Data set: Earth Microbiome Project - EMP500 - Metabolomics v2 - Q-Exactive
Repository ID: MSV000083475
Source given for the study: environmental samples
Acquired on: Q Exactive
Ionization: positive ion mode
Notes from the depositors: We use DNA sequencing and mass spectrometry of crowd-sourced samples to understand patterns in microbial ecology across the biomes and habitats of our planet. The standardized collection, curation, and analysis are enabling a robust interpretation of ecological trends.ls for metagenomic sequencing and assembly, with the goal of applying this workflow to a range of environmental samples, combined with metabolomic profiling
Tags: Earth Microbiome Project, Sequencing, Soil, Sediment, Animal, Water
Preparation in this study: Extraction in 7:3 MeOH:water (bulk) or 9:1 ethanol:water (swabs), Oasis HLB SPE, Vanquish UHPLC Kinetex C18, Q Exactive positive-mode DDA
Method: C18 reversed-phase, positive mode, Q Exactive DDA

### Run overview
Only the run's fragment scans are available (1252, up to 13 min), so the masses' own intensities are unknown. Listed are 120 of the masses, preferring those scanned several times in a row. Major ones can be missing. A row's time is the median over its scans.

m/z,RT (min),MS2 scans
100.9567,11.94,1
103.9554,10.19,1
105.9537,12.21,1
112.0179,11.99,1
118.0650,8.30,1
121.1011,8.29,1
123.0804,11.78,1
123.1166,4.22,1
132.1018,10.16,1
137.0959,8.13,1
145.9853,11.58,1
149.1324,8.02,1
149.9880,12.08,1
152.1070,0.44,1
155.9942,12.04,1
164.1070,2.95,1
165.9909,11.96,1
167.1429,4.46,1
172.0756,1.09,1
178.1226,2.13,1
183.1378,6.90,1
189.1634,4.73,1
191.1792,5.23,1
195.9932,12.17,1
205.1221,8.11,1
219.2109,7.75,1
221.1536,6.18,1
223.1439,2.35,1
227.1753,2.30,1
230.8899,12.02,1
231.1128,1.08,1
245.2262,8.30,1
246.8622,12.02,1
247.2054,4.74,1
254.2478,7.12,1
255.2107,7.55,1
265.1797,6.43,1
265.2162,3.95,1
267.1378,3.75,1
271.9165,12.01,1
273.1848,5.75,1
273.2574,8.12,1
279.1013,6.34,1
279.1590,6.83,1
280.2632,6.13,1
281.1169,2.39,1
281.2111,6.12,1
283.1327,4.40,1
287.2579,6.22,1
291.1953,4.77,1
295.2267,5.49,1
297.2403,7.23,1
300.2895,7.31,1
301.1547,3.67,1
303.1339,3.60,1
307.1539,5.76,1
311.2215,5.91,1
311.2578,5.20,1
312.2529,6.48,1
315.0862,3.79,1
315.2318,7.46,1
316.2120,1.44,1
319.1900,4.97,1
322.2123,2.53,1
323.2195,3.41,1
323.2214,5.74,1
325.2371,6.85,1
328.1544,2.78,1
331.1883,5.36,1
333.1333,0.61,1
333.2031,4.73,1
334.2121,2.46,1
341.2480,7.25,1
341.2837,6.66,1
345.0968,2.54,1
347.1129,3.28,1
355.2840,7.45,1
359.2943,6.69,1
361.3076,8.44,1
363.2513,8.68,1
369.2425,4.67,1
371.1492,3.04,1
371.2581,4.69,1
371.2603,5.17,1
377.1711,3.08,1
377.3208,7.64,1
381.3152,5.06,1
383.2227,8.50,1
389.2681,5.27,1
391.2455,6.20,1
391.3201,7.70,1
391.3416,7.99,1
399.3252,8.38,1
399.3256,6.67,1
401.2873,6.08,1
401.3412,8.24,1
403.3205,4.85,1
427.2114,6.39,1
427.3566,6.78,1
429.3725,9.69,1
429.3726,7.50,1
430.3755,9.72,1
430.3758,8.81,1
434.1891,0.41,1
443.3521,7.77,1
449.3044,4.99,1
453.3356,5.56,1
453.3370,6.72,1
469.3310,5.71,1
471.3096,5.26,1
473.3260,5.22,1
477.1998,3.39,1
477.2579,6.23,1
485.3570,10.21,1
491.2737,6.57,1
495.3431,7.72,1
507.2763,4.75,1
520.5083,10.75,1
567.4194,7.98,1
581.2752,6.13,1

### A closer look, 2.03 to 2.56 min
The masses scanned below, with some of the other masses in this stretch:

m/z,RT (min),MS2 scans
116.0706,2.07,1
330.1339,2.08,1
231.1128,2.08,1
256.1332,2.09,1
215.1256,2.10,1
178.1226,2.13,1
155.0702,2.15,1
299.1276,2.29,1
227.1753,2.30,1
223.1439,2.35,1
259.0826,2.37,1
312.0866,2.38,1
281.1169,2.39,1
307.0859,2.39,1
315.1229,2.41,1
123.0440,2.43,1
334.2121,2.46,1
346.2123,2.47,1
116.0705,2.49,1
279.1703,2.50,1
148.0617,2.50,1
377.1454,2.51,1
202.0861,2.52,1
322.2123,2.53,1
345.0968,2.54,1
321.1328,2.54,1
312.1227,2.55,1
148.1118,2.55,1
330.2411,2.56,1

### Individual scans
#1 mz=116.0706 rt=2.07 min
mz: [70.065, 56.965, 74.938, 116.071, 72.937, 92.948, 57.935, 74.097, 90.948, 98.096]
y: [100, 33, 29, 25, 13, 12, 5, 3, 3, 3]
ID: C5H9NO2, seen as [M+H]+; assigned to Proline, O=C(O)C1CCCN1. Class: Carboxylic acids and derivatives.
Structure candidates for C5H9NO2 [M+H]+, most likely first:
Proline, O=C(O)C1CCCN1: 0.91
other: 0.09
Fragment ions:
116.071: C5H10NO2+ (precursor)
70.065: C4H8N+ pyrrolinium (proline/pyrrolidine immonium)

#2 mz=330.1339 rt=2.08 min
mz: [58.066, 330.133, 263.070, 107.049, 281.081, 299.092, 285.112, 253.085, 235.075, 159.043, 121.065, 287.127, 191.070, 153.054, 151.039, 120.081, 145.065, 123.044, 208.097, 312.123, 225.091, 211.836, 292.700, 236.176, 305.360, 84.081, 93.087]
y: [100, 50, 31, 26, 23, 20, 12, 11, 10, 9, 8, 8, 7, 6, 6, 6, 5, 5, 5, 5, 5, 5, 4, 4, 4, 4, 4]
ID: Likely formula C18H19NO5 ([M+H]+, ion C18H20NO5+).
Fragment ions:
330.133: C18H20NO5+ (precursor)
312.123: C18H18NO4+
299.092: C17H15O5+
287.127: C17H19O4+
285.112: C17H17O4+
281.081: C17H13O4+
263.070: C17H11O3+
235.075: C16H11O2+
225.091: C15H13O2+
208.097: C11H14NO3+
191.070: C11H11O3+
159.043: C10H7O2+
153.054: C8H9O3+
151.039: C8H7O3+
145.065: C10H9O+
123.044: C7H7O2+
121.065: C8H9O+
120.081: C8H10N+
107.049: C7H7O+
84.081: C5H10N+
58.066: C3H8N+

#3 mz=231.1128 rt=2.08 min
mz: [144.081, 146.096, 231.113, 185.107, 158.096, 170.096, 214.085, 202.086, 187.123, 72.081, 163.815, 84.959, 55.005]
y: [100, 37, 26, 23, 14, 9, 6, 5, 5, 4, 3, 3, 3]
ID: Likely formula C13H14N2O2 ([M+H]+, ion C13H15N2O2+).
Fragment ions:
231.113: C13H15N2O2+ (precursor)
202.086: C12H12NO2+
187.123: C12H15N2+
185.107: C12H13N2+
170.096: C12H12N+
158.096: C11H12N+
146.096: C10H12N+
144.081: C10H10N+

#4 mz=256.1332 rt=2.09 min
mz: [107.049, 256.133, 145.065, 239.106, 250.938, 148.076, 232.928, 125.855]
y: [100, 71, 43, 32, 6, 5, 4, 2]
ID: Ion formula C16H18NO2+; adduct and structure open.
Fragment ions:
256.133: C16H18NO2+ (precursor)
239.106: C16H15O2+
148.076: C9H10NO+
145.065: C10H9O+
107.049: C7H7O+

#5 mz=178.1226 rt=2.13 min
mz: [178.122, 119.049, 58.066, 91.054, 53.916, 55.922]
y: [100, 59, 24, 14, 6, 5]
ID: Ion formula C11H16NO+; adduct and structure open.
Structure candidates for C11H16NO [M]+, most likely first:
(3-formylphenyl)methyl-trimethylazanium, C[N+](C)(C)Cc1cccc(C=O)c1: 0.34
(2-formylphenyl)methyl-trimethylazanium, C[N+](C)(C)Cc1ccccc1C=O: 0.27
trimethyl(phenacyl)azanium, C[N+](C)(C)CC(=O)c1ccccc1: 0.16
(4-formylphenyl)methyl-trimethylazanium, C[N+](C)(C)Cc1ccc(C=O)cc1: 0.04
other: 0.19
Fragment ions:
178.122: C11H16NO+ (precursor)
119.049: C8H7O+
91.054: C7H7+
58.066: C3H8N+

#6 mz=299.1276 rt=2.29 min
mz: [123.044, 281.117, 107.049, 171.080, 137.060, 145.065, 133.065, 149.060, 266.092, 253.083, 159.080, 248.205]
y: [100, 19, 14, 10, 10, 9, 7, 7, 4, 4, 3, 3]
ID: Likely formula C18H18O4 ([M+H]+, ion C18H19O4+).
Structure candidates for C18H18O4 [M+H]+, most likely first:
Enterolactone, O=C1OCC(Cc2cccc(O)c2)C1Cc1cccc(O)c1: 0.20
other: 0.80
Fragment ions:
281.117: C18H17O3+
171.080: C12H11O+
149.060: C9H9O2+
145.065: C10H9O+
137.060: C8H9O2+
133.065: C9H9O+
123.044: C7H7O2+
107.049: C7H7O+

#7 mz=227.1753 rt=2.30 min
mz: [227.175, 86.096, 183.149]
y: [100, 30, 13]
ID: Ion formula C12H23N2O2+; adduct and structure open. Another ion of the same compound would help confirm this.
Fragment ions:
227.175: C12H23N2O2+ (precursor)
183.149: C10H19N2O+
86.096: C5H12N+

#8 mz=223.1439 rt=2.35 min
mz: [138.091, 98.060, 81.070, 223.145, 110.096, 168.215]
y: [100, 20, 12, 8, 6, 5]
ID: Ion formula C12H19N2O2+; adduct and structure open.
Fragment ions:
223.145: C12H19N2O2+ (precursor)
138.091: C8H12NO+
110.096: C7H12N+
98.060: C5H8NO+
81.070: C6H9+

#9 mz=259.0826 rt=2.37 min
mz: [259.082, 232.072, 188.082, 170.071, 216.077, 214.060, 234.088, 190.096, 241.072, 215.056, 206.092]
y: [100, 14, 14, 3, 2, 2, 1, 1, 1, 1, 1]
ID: Likely formula C12H10N4O3 ([M+H]+, ion C12H11N4O3+). Class: Pteridines and derivatives.
Structure candidates for C12H10N4O3 [M+H]+, most likely first:
8-methoxy-7-methyl-1H-benzo[g]pteridine-2,4-dione, COc1cc2nc3[nH]c(=O)[nH]c(=O)c3nc2cc1C: 0.10
11-hydroxylumichrome, Cc1cc2nc3[nH]c(=O)[nH]c(=O)c3nc2cc1CO: 0.07
other: 0.83
Fragment ions:
259.082: C12H11N4O3+ (precursor)
241.072: C12H9N4O2+
232.072: C11H10N3O3+
216.077: C11H10N3O2+
215.056: C10H7N4O2+
214.060: C11H8N3O2+
188.082: C10H10N3O+
170.071: C10H8N3+

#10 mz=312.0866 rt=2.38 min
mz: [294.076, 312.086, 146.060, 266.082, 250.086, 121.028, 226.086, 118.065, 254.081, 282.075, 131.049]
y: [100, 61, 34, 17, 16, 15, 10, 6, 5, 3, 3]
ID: Ion formula C17H14NO5+; adduct and structure open.
Fragment ions:
312.086: C17H14NO5+ (precursor)
294.076: C17H12NO4+
266.082: C16H12NO3+
254.081: C15H12NO3+
250.086: C16H12NO2+
226.086: C14H12NO2+
146.060: C9H8NO+
121.028: C7H5O2+
118.065: C8H8N+

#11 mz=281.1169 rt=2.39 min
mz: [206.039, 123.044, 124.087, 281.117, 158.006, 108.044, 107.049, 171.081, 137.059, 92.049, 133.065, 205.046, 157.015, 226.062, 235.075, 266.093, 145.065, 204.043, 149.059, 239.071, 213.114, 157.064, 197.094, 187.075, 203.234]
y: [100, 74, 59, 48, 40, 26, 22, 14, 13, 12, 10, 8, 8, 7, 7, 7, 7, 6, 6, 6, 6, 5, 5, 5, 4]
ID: Tentative composition C18H17O3+. Another ion of the same compound would help confirm this.

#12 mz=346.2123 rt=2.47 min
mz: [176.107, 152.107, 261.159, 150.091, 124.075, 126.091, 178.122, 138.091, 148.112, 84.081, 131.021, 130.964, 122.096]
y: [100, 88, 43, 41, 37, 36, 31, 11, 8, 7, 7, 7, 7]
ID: Tentative composition C19H28N3O3+.
Fragment ions:
261.159: C15H21N2O2+
178.122: C11H16NO+
176.107: C11H14NO+
152.107: C9H14NO+
150.091: C9H12NO+
148.112: C10H14N+
138.091: C8H12NO+
126.091: C7H12NO+
124.075: C7H10NO+
122.096: C8H12N+
84.081: C5H10N+

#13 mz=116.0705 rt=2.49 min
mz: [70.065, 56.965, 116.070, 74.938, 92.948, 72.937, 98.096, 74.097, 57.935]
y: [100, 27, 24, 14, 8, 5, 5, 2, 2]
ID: C5H9NO2, seen as [M+H]+; assigned to Proline, O=C(O)C1CCCN1.
Structure candidates for C5H9NO2 [M+H]+, most likely first:
Proline, O=C(O)C1CCCN1: 0.91
other: 0.09
Fragment ions:
116.070: C5H10NO2+ (precursor)
70.065: C4H8N+ pyrrolinium (proline/pyrrolidine immonium)

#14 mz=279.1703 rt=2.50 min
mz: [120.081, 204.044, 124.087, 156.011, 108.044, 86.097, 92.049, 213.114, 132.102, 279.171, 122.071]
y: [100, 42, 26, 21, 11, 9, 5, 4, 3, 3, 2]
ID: Likely formula C15H22N2O3 ([M+H]+, ion C15H23N2O3+). Class: Carboxylic acids and derivatives.
Structure candidates for C15H22N2O3 [M+H]+, most likely first:
H-Phe-Leu-OH, CC(C)CC(NC(=O)C(N)Cc1ccccc1)C(=O)O: 0.06
Phenylalanylisoleucine, CCC(C)C(NC(=O)C(N)Cc1ccccc1)C(=O)O: 0.04
other: 0.90
Fragment ions:
279.171: C15H23N2O3+ (precursor)
120.081: C8H10N+
108.044: C6H6NO+
92.049: C6H6N+
86.097: C5H12N+

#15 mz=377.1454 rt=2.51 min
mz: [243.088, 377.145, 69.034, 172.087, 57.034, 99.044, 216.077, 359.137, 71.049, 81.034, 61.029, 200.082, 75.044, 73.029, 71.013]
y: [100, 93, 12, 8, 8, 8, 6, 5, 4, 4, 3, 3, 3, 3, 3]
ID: [M+H]+, C17H20N4O6, c12nc(=O)[nH]c(=O)c-1nc1cc(C)c(C)cc1n2CC(O)C(O)C(O)CO, Riboflavin [level 2]. (Organoheterocyclic compounds / Pteridines and derivatives).
Fragment ions:
377.145: C17H21N4O6+ (precursor)
243.088: C12H11N4O2+
216.077: C11H10N3O2+
200.082: C11H10N3O+
172.087: C10H10N3+
99.044: C5H7O2+
81.034: C5H5O+
75.044: C3H7O2+
73.029: C3H5O2+
71.049: C4H7O+
71.013: C3H3O2+
69.034: C4H5O+
61.029: C2H5O2+
57.034: C3H5O+

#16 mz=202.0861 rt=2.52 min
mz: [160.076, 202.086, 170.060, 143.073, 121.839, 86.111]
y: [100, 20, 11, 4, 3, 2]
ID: Tentative composition C12H12NO2+.
Fragment ions:
202.086: C12H12NO2+ (precursor)
170.060: C11H8NO+
160.076: C10H10NO+

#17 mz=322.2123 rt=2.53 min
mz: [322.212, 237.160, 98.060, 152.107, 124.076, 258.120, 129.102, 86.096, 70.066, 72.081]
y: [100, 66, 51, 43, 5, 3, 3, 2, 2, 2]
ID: Likely formula C17H27N3O3 ([M+H]+, ion C17H28N3O3+).
Fragment ions:
322.212: C17H28N3O3+ (precursor)
237.160: C13H21N2O2+
152.107: C9H14NO+
129.102: C6H13N2O+
124.076: C7H10NO+
98.060: C5H8NO+

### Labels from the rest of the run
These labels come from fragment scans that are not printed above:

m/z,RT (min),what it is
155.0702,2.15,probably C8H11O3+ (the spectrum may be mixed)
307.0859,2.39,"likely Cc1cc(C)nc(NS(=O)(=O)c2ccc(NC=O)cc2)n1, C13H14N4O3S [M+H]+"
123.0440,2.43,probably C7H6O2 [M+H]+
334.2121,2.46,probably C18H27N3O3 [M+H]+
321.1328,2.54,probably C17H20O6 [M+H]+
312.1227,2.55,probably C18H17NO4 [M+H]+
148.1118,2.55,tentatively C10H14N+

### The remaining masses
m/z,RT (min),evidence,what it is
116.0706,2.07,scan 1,"Proline, C5H9NO2 [M+H]+"
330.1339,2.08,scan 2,probably C18H19NO5 [M+H]+
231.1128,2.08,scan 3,probably C13H14N2O2 [M+H]+
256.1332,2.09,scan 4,C16H18NO2+
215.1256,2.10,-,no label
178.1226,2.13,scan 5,C11H16NO+
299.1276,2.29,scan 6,probably C18H18O4 [M+H]+
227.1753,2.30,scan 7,probably C12H23N2O2+
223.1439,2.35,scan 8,C12H19N2O2+
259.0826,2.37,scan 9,probably C12H10N4O3 [M+H]+
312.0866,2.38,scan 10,C17H14NO5+
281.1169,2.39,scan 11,tentatively C18H17O3+
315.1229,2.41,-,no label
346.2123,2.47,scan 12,tentatively C19H28N3O3+
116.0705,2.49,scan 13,"Proline, C5H9NO2 [M+H]+"
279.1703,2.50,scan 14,probably C15H22N2O3 [M+H]+
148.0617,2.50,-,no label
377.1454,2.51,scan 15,"putatively Riboflavin, C17H20N4O6 [M+H]+"
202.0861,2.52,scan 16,tentatively C12H12NO2+
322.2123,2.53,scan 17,probably C17H27N3O3 [M+H]+
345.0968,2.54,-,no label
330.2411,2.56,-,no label